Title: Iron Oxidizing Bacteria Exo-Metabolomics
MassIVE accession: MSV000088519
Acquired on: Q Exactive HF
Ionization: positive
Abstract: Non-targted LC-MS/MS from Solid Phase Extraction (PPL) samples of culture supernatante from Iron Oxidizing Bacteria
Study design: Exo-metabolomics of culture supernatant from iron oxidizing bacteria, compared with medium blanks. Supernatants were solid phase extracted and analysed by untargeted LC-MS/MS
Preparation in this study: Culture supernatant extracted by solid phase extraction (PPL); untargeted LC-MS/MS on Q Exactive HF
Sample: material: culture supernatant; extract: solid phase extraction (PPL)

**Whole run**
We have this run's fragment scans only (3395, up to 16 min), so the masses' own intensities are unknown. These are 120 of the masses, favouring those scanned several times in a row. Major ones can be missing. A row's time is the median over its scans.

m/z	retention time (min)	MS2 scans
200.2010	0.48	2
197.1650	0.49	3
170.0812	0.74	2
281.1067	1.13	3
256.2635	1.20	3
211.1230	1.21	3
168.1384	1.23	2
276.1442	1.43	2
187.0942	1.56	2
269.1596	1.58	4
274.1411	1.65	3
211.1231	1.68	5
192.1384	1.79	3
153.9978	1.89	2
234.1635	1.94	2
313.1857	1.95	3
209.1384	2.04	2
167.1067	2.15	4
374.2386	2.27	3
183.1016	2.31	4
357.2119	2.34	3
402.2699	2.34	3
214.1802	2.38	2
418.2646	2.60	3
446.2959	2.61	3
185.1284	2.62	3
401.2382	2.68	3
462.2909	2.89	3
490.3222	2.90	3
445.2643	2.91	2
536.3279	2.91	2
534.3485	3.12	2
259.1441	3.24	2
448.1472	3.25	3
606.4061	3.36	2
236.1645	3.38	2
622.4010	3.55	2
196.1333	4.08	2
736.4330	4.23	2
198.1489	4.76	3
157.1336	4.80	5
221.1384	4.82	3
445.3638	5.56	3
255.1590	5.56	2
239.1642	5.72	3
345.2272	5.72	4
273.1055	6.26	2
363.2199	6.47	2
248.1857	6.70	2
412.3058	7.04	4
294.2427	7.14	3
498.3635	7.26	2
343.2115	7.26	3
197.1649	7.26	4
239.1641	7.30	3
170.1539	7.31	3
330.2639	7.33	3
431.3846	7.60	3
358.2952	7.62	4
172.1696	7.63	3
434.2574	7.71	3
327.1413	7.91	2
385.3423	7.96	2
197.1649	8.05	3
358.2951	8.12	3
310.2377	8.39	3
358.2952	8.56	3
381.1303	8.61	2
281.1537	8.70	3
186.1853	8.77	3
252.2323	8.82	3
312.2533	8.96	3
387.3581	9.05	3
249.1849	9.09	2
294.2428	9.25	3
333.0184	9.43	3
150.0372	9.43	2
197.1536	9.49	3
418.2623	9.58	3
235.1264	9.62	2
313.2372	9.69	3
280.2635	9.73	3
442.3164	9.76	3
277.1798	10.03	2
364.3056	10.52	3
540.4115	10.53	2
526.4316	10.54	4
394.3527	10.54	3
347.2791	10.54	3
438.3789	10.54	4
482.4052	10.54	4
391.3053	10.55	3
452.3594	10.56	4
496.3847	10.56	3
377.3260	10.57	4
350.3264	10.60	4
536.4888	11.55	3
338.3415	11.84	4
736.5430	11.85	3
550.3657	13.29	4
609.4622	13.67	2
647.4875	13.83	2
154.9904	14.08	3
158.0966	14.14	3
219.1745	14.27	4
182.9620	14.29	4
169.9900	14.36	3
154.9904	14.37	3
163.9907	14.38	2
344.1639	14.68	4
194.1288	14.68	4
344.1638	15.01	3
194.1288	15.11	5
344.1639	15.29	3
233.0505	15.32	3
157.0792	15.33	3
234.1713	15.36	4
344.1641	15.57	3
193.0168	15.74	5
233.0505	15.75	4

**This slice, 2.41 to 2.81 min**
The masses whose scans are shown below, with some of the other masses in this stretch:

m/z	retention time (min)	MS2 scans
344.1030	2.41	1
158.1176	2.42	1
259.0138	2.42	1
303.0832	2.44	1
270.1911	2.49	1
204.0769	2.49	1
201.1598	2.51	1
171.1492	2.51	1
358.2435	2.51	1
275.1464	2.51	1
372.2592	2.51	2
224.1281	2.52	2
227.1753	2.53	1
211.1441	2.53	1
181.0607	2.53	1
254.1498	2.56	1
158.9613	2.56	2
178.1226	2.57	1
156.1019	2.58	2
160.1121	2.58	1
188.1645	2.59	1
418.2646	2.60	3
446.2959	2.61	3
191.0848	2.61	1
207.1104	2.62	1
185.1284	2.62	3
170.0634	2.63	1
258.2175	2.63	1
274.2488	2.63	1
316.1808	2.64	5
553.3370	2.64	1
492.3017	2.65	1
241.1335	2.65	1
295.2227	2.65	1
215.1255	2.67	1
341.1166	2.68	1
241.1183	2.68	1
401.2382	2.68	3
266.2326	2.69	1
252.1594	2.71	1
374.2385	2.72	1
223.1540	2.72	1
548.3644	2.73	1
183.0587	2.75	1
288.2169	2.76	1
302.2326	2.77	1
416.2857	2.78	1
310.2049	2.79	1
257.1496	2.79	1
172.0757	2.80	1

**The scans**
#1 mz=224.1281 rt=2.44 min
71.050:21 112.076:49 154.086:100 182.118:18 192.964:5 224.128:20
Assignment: Ion formula C12H18NO3+; adduct and structure open. Confidence 0.99.
Annotated peaks: 71.050 = C4H7O+ | 112.076 = C6H10NO+ | 154.086 = C8H12NO2+ | 182.118 = C10H16NO2+ | 224.128 = C12H18NO3+ precursor

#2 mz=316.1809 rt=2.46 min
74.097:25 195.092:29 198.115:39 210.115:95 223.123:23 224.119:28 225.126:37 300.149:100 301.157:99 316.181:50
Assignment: Ion formula probably C21H22N3+. Confidence 0.77.
Chance of each structure for C21H21N3 [M+H]+: CC1=CC(=C(c2ccc(N)cc2)c2ccc(N)c(C)c2)C=CC1=N 0.27 | CN=C1C=CC(=C(c2ccc(N)cc2)c2ccc(NC)cc2)C=C1 0.04 | other 0.69
Annotated peaks: 74.097 = C4H12N+ | 195.092 = C13H11N2+ | 198.115 = C13H14N2+• | 210.115 = C14H14N2+• | 224.119 = C14H14N3+ | 225.126 = C14H15N3+• | 300.149 = C20H18N3+ | 316.181 = C21H22N3+ precursor

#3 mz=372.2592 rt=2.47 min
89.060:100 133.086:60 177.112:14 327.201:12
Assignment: C16H38NO8+; most likely C16H34O8 as [M+NH4]+. No structure assigned. Confidence 0.94. Likely class: Organooxygen compounds.
Chance of each structure for C16H34O8 [M+NH4]+: CCOCCOCCOCCOCCOCCOCCOCCO 0.20 | other 0.80
Annotated peaks: 89.060 = C4H9O2+ | 133.086 = C6H13O3+ | 177.112 = C8H17O4+

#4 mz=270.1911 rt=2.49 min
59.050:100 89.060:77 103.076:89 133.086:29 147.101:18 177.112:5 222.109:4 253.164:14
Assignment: [M+NH4]+ of C11H24O6: 2,5,8,11,14-Pentaoxahexadecan-16-ol, COCCOCCOCCOCCOCCO. Confidence 0.90. Likely class: Organooxygen compounds.
Chance of each structure for C11H24O6 [M+NH4]+: 2,5,8,11,14-Pentaoxahexadecan-16-ol, COCCOCCOCCOCCOCCO 0.90 | other 0.10
Annotated peaks: 59.050 = C3H7O+ | 89.060 = C4H9O2+ | 103.076 = C5H11O2+ from *CCOCCOC | 133.086 = C6H13O3+ | 147.101 = C7H15O3+ from *CCOCCOCCOC | 177.112 = C8H17O4+ | 253.164 = C11H25O6+

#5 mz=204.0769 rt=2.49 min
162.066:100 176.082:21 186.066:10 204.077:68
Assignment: Ion formula C10H10N3O2+; adduct and structure open. Confidence 0.97.
Annotated peaks: 162.066 = C8H8N3O+ | 176.082 = C9H10N3O+ | 186.066 = C10H8N3O+ | 204.077 = C10H10N3O2+ precursor

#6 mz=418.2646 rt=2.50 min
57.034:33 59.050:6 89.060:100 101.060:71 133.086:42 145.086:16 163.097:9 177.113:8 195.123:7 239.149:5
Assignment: C17H40NO10+; most likely C17H36O10 as [M+NH4]+. No structure assigned. Confidence 0.96. Likely class: Glycerolipids.
Chance of each structure for C17H36O10 [M+NH4]+: OCCOCCOCCOCCOCCOCC(O)COCCOCCO (in silico) 0.08 | OCCOCCOCCOCCOCC(O)COCCOCCOCCO (in silico) 0.07 | other 0.85
Annotated peaks: 57.034 = C3H5O+ | 59.050 = C3H7O+ | 89.060 = C4H9O2+ | 101.060 = C5H9O2+ | 133.086 = C6H13O3+ | 145.086 = C7H13O3+ | 163.097 = C7H15O4+ | 177.113 = C8H17O4+ | 195.123 = C8H19O5+ | 239.149 = C10H23O6+

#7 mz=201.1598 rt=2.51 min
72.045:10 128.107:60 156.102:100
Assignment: C10H21N2O2+; most likely C10H20N2O2 as [M+H]+. No structure assigned. Confidence 0.83.
Annotated peaks: 72.045 = C3H6NO+ | 128.107 = C7H14NO+ | 156.102 = C8H14NO2+

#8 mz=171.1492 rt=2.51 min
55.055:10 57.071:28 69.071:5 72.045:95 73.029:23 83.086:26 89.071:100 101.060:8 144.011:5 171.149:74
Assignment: C9H19N2O+; most likely C9H18N2O as [M+H]+. No structure assigned. Confidence 0.89.
Chance of each structure for C9H18N2O [M+H]+: 3-Cyclohexyl-1,1-dimethylurea, CN(C)C(=O)NC1CCCCC1 0.48 | other 0.52
Annotated peaks: 55.055 = C4H7+ | 57.071 = C4H9+ | 69.071 = C5H9+ | 72.045 = C3H6NO+ | 83.086 = C6H11+ | 89.071 = C3H9N2O+ | 171.149 = C9H19N2O+ precursor

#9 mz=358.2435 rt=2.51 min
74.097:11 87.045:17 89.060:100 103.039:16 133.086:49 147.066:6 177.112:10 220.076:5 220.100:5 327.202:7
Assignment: C15H36NO8+; most likely C15H32O8 as [M+NH4]+. No structure assigned. Confidence 0.95. Likely class: Organooxygen compounds.
Annotated peaks: 87.045 = C4H7O2+ | 89.060 = C4H9O2+ | 103.039 = C4H7O3+ | 133.086 = C6H13O3+ | 147.066 = C6H11O4+ | 177.112 = C8H17O4+ | 327.202 = C14H31O8+

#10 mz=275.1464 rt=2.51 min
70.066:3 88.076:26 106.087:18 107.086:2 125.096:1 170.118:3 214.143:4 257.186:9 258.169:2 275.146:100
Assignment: Elutes with scan 4, and together they fit one molecule, C11H24O6, as [M+NH4]+ there and [M+Na]+ here. Going by this scan only: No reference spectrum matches. No formula scored well. By mass alone: 170.118 C9H16NO2+, 107.086 C8H11+, 106.087 C4H12NO2+, 88.076 C4H10NO+, 70.066 C4H8N+.

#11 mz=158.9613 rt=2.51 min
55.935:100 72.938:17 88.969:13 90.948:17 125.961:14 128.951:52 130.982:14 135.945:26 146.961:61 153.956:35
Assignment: Likely salt cluster ion. Confidence 0.80.

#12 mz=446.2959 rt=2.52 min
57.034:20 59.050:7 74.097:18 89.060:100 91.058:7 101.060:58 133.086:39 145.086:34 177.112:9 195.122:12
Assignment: C19H44NO10+; most likely C19H40O10 as [M+NH4]+. No structure assigned. Confidence 0.92.
Annotated peaks: 57.034 = C3H5O+ | 59.050 = C3H7O+ | 89.060 = C4H9O2+ | 101.060 = C5H9O2+ | 133.086 = C6H13O3+ | 145.086 = C7H13O3+ | 177.112 = C8H17O4+ | 195.122 = C8H19O5+

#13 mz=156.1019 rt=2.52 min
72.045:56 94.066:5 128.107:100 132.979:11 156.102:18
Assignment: Ion formula C8H14NO2+; adduct and structure open. Confidence 1.00.
Annotated peaks: 72.045 = C3H6NO+ | 94.066 = C6H8N+ | 128.107 = C7H14NO+ | 156.102 = C8H14NO2+ precursor

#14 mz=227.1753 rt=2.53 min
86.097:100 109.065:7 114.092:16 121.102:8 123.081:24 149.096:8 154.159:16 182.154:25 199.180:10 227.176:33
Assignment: Ion formula C12H23N2O2+; adduct and structure open. Confidence 1.00. Likely class: Carboxylic acids and derivatives.
Annotated peaks: 86.097 = C5H12N+ | 109.065 = C7H9O+ | 114.092 = C6H12NO+ | 121.102 = C9H13+ | 123.081 = C8H11O+ | 149.096 = C10H13O+ | 154.159 = C10H20N+ | 182.154 = C11H20NO+ | 199.180 = C11H23N2O+ | 227.176 = C12H23N2O2+ precursor

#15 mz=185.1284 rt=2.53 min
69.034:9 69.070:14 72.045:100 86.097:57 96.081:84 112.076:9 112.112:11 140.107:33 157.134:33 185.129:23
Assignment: Ion formula C9H17N2O2+; adduct and structure open. Confidence 0.98.
Annotated peaks: 69.034 = C4H5O+ | 69.070 = C5H9+ | 72.045 = C3H6NO+ | 86.097 = C5H12N+ | 96.081 = C6H10N+ | 112.076 = C6H10NO+ | 112.112 = C7H14N+ | 140.107 = C8H14NO+ | 157.134 = C8H17N2O+ | 185.129 = C9H17N2O2+ precursor

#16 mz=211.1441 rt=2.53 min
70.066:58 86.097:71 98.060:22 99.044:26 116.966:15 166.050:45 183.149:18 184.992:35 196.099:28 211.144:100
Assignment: [M+H]+ of C11H18N2O2; probably Cyclo(proline-leucine), CC(C)CC1NC(=O)C2CCCN2C1=O or a near isomer. Confidence 0.77. Likely class: Carboxylic acids and derivatives.
Annotated peaks: 70.066 = C4H8N+ | 86.097 = C5H12N+ | 98.060 = C5H8NO+ | 99.044 = C5H7O2+ | 183.149 = C10H19N2O+ | 211.144 = C11H19N2O2+ precursor

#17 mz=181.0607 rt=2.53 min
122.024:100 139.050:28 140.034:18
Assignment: Ion formula C8H9N2O3+; adduct and structure open. Confidence 0.99.
Annotated peaks: 122.024 = C6H4NO2+ | 139.050 = C6H7N2O2+ | 140.034 = C6H6NO3+

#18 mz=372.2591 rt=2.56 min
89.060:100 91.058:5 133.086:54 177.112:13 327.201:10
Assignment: C16H38NO8+; most likely C16H34O8 as [M+NH4]+. No structure assigned. Confidence 0.93. Likely class: Organooxygen compounds.
Chance of each structure for C16H34O8 [M+NH4]+: CCOCCOCCOCCOCCOCCOCCOCCO 0.20 | other 0.80
Annotated peaks: 89.060 = C4H9O2+ | 133.086 = C6H13O3+ | 177.112 = C8H17O4+

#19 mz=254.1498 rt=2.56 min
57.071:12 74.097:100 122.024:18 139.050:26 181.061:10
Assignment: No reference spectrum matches. Formula candidates: C12H20N3O3+, score 0.60. Top candidate: [M+H]+ of C12H19N3O3. Assuming C12H20N3O3+: fragments: 181.061 C8H9N2O3+, 139.050 C6H7N2O2+, 122.024 C6H4NO2+, 74.097 C4H12N+, 57.071 C4H9+.

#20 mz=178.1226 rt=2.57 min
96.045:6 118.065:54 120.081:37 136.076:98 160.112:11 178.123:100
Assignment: C11H16NO+; most likely C11H15NO as [M+H]+. No structure assigned. Confidence 0.91.
Annotated peaks: 96.045 = C5H6NO+ | 118.065 = C8H8N+ | 120.081 = C8H10N+ | 136.076 = C8H10NO+ | 160.112 = C11H14N+ | 178.123 = C11H16NO+ precursor

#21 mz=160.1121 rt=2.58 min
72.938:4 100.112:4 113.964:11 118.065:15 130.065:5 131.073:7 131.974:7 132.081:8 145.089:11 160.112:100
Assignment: Ion formula C11H14N+; adduct and structure open. Confidence 0.94.
Annotated peaks: 118.065 = C8H8N+ | 130.065 = C9H8N+ | 131.073 = C9H9N+• | 132.081 = C9H10N+ | 145.089 = C10H11N+• | 160.112 = C11H14N+ precursor

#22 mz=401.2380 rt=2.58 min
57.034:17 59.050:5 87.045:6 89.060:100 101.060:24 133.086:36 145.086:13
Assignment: Appears at about the same time as scan 6, and together they fit one molecule, C17H36O10, as [M+NH4]+ there and [M+H]+ here. So this ion is probably C17H37O10+.
Chance of each structure for C17H36O10 [M+H]+: OCCOCCOCCOCCOCC(O)COCCOCCOCCO (in silico) 0.08 | OCCOCCOCCOCCOCC(CO)OCCOCCOCCO (in silico) 0.03 | other 0.89
Annotated peaks: 57.034 = C3H5O+ | 59.050 = C3H7O+ | 87.045 = C4H7O2+ | 89.060 = C4H9O2+ | 101.060 = C5H9O2+ | 133.086 = C6H13O3+ | 145.086 = C7H13O3+

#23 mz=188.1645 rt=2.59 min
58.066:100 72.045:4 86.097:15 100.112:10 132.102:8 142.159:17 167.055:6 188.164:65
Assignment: C10H22NO2+; most likely C10H21NO2 as [M+H]+. No structure assigned. Confidence 0.93. Likely class: Carboxylic acids and derivatives.
Chance of each structure for C10H21NO2 [M+H]+: 2-(dibutylamino)acetic acid, CCCCN(CCCC)CC(=O)O 0.41 | other 0.59
Annotated peaks: 58.066 = C3H8N+ | 72.045 = C3H6NO+ | 86.097 = C5H12N+ | 100.112 = C6H14N+ | 132.102 = C6H14NO2+ | 142.159 = C9H20N+ | 188.164 = C10H22NO2+ precursor

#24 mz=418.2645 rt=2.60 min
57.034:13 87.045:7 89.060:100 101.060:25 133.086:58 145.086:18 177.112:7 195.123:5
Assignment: C17H40NO10+; most likely C17H36O10 as [M+NH4]+. No structure assigned. Confidence 0.99. Likely class: Glycerolipids.
Chance of each structure for C17H36O10 [M+NH4]+: OCCOCCOCCOCCOCCOCC(O)COCCOCCO (in silico) 0.08 | OCCOCCOCCOCCOCC(O)COCCOCCOCCO (in silico) 0.07 | other 0.85
Annotated peaks: 57.034 = C3H5O+ | 87.045 = C4H7O2+ | 89.060 = C4H9O2+ | 101.060 = C5H9O2+ | 133.086 = C6H13O3+ | 145.086 = C7H13O3+ | 177.112 = C8H17O4+ | 195.123 = C8H19O5+

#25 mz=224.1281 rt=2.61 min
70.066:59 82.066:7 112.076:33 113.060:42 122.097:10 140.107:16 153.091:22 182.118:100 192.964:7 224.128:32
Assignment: Ion formula C12H18NO3+; adduct and structure open. Confidence 0.99.
Annotated peaks: 70.066 = C4H8N+ | 82.066 = C5H8N+ | 112.076 = C6H10NO+ | 113.060 = C6H9O2+ | 122.097 = C8H12N+ | 140.107 = C8H14NO+ | 153.091 = C9H13O2+ | 182.118 = C10H16NO2+ | 224.128 = C12H18NO3+ precursor

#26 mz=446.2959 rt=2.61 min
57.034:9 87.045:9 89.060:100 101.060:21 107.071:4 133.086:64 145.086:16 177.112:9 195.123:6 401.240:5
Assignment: C19H44NO10+; most likely C19H40O10 as [M+NH4]+. No structure assigned. Confidence 0.96.
Annotated peaks: 57.034 = C3H5O+ | 87.045 = C4H7O2+ | 89.060 = C4H9O2+ | 101.060 = C5H9O2+ | 107.071 = C4H11O3+ | 133.086 = C6H13O3+ | 145.086 = C7H13O3+ | 177.112 = C8H17O4+ | 195.123 = C8H19O5+ | 401.240 = C17H37O10+

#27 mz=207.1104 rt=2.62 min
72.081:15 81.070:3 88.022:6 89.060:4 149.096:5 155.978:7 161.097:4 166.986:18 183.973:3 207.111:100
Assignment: Ion formula C9H16N2NaO2+; adduct and structure open. This ion alone may not settle the call.

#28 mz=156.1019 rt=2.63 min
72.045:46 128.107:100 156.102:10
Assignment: Ion formula C8H14NO2+; adduct and structure open. Confidence 1.00.
Annotated peaks: 72.045 = C3H6NO+ | 128.107 = C7H14NO+ | 156.102 = C8H14NO2+ precursor

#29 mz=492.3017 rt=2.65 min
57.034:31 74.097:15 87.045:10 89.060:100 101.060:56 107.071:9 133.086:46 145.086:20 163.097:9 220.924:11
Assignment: C20H46NO12+; most likely C20H42O12 as [M+NH4]+. No structure assigned. Confidence 0.97.
Chance of each structure for C20H42O12 [M+NH4]+: OCCOCCOCCOCC(O)COCCOCC(O)COCCOCCOCCO (in silico) 0.14 | other 0.86
Annotated peaks: 57.034 = C3H5O+ | 87.045 = C4H7O2+ | 89.060 = C4H9O2+ | 101.060 = C5H9O2+ | 107.071 = C4H11O3+ | 133.086 = C6H13O3+ | 145.086 = C7H13O3+ | 163.097 = C7H15O4+

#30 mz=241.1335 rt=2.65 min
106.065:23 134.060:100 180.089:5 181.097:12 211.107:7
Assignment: C15H17N2O+; most likely C15H16N2O as [M+H]+. No structure assigned. Confidence 0.70.
Chance of each structure for C15H16N2O [M+H]+: 1,3-Dimethyl-1,3-diphenylurea, CN(C(=O)N(C)c1ccccc1)c1ccccc1 0.37 | other 0.63
Annotated peaks: 106.065 = C7H8N+ | 134.060 = C8H8NO+

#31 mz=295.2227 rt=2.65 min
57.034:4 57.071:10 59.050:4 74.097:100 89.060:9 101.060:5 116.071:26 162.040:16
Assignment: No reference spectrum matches. Formula candidates: C13H31N2O5+, score 0.35. By mass alone: 101.060 C5H9O2+, 89.060 C4H9O2+, 74.097 C4H12N+.

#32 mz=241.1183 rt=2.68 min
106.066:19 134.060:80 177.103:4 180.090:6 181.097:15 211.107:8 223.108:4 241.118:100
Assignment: C11H17N2O4+; most likely C11H16N2O4 as [M+H]+. No structure assigned. Confidence 0.86.
Annotated peaks: 106.066 = C7H8N+ | 134.060 = C8H8NO+ | 177.103 = C10H13N2O+ | 181.097 = C9H13N2O2+ | 223.108 = C11H15N2O3+ | 241.118 = C11H17N2O4+ precursor

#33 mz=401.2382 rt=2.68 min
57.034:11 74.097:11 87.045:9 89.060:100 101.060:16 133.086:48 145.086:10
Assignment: Comes out with scan 6, and together they fit one molecule, C17H36O10, as [M+NH4]+ there and [M+H]+ here. So this ion is probably C17H37O10+.
Chance of each structure for C17H36O10 [M+H]+: OCCOCCOCCOCCOCC(O)COCCOCCOCCO (in silico) 0.08 | OCCOCCOCCOCCOCC(CO)OCCOCCOCCO (in silico) 0.03 | other 0.89
Annotated peaks: 57.034 = C3H5O+ | 87.045 = C4H7O2+ | 89.060 = C4H9O2+ | 101.060 = C5H9O2+ | 133.086 = C6H13O3+ | 145.086 = C7H13O3+

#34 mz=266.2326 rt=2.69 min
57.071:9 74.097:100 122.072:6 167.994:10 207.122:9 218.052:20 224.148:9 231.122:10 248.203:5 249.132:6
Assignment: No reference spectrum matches. No formula scored well. By mass alone: 122.072 C6H8N3+, 74.097 C4H12N+.

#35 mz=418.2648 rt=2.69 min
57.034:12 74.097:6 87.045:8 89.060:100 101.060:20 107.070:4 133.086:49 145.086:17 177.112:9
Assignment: C17H40NO10+; most likely C17H36O10 as [M+NH4]+. No structure assigned. Confidence 0.98. Likely class: Glycerolipids.
Chance of each structure for C17H36O10 [M+NH4]+: OCCOCCOCCOCCOCCOCC(O)COCCOCCO (in silico) 0.08 | OCCOCCOCCOCCOCC(O)COCCOCCOCCO (in silico) 0.07 | other 0.85
Annotated peaks: 57.034 = C3H5O+ | 87.045 = C4H7O2+ | 89.060 = C4H9O2+ | 101.060 = C5H9O2+ | 107.070 = C4H11O3+ | 133.086 = C6H13O3+ | 145.086 = C7H13O3+ | 177.112 = C8H17O4+

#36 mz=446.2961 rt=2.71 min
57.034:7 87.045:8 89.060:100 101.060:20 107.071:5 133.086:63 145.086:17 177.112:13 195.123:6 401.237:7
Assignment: C19H44NO10+; most likely C19H40O10 as [M+NH4]+. No structure assigned. Confidence 0.96.
Annotated peaks: 57.034 = C3H5O+ | 87.045 = C4H7O2+ | 89.060 = C4H9O2+ | 101.060 = C5H9O2+ | 107.071 = C4H11O3+ | 133.086 = C6H13O3+ | 145.086 = C7H13O3+ | 177.112 = C8H17O4+ | 195.123 = C8H19O5+

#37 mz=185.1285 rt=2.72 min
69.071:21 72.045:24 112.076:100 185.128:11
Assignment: Ion formula C9H17N2O2+; adduct and structure open. Confidence 1.00.
Annotated peaks: 69.071 = C5H9+ | 72.045 = C3H6NO+ | 112.076 = C6H10NO+ | 185.128 = C9H17N2O2+ precursor

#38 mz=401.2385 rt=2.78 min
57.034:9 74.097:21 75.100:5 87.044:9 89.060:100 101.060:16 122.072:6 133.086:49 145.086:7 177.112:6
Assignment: This mass peaks at the same time as that of scan 6, and the two masses fit one molecule, C17H36O10, as [M+NH4]+ there and [M+H]+ here. That would make the ion C17H37O10+.
Chance of each structure for C17H36O10 [M+H]+: OCCOCCOCCOCCOCC(O)COCCOCCOCCO (in silico) 0.08 | OCCOCCOCCOCCOCC(CO)OCCOCCOCCO (in silico) 0.03 | other 0.89
Annotated peaks: 57.034 = C3H5O+ | 87.044 = C4H7O2+ | 89.060 = C4H9O2+ | 101.060 = C5H9O2+ | 133.086 = C6H13O3+ | 145.086 = C7H13O3+ | 177.112 = C8H17O4+

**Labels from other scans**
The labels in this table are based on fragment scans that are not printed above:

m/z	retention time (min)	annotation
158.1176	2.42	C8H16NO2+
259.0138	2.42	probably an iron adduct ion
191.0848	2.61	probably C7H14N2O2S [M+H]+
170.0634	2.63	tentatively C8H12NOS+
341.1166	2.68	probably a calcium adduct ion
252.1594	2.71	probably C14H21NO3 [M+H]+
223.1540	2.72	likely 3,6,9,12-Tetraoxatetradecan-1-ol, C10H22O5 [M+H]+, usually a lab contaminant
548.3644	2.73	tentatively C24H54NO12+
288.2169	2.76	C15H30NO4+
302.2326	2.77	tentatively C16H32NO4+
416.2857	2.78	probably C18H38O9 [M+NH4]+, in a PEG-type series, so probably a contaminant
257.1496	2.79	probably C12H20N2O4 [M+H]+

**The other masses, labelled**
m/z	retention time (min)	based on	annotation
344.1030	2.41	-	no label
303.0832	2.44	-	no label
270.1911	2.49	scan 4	2,5,8,11,14-Pentaoxahexadecan-16-ol, C11H24O6 [M+NH4]+, usually a lab contaminant
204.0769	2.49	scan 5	C10H10N3O2+
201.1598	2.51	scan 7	probably C10H20N2O2 [M+H]+
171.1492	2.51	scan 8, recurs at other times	probably C9H18N2O [M+H]+ (perhaps background, or a peak's tail)
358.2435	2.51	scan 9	probably C15H32O8 [M+NH4]+, in a PEG-type series, so probably a contaminant
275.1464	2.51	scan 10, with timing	probably [M+Na]+ of the molecule that gives 270.1911 (2,5,8,11,14-Pentaoxahexadecan-16-ol), usually a lab contaminant
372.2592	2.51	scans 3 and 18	probably C16H34O8 [M+NH4]+, in a PEG-type series, so probably a contaminant
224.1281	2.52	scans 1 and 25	C12H18NO3+
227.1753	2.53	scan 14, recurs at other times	C12H23N2O2+ (perhaps background, or a peak's tail)
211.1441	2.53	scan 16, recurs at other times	likely Cyclo(proline-leucine) or an isomer, C11H18N2O2 [M+H]+ (perhaps background, or a peak's tail)
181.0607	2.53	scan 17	C8H9N2O3+
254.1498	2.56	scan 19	no label
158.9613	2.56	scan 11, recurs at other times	probably a salt cluster ion (perhaps background, or a peak's tail)
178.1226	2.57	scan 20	probably C11H15NO [M+H]+
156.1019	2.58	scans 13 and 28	C8H14NO2+
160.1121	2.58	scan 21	C11H14N+
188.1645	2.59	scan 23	probably C10H21NO2 [M+H]+
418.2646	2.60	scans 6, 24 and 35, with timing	probably [M+NH4]+ of the molecule that gives 401.2382 (C17H36O10), in a PEG-type series, so probably a contaminant
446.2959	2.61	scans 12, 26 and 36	probably C19H40O10 [M+NH4]+, in a PEG-type series, so probably a contaminant
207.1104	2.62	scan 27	probably C9H16N2NaO2+
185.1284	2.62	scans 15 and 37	C9H17N2O2+
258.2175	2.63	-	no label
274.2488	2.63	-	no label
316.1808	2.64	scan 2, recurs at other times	tentatively C21H22N3+ (perhaps background, or a peak's tail)
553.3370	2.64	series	likely a PEG-type polymer or detergent, one of a series 44.026 Da apart in neutral mass
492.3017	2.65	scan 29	probably C20H42O12 [M+NH4]+
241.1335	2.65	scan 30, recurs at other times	probably C15H16N2O [M+H]+ (perhaps background, or a peak's tail)
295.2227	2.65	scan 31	no label
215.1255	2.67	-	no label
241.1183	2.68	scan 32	probably C11H16N2O4 [M+H]+
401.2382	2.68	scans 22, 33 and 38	probably C17H36O10 [M+H]+, in a PEG-type series, so probably a contaminant
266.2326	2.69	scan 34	no label
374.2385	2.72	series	likely a PEG-type polymer or detergent, one of a series 44.026 Da apart in neutral mass
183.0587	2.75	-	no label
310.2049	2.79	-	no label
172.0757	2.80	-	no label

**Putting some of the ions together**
- At 2.49 min, 2 masses probably come from one molecule, 2,5,8,11,14-Pentaoxahexadecan-16-ol (C11H24O6), usually a lab contaminant: 270.1911 [M+NH4]+ and 275.1464 [M+Na]+.
- At 2.68 min, 2 masses probably come from one molecule, C17H36O10, in a PEG-type series, so probably a contaminant: 401.2382 [M+H]+ and 418.2646 [M+NH4]+.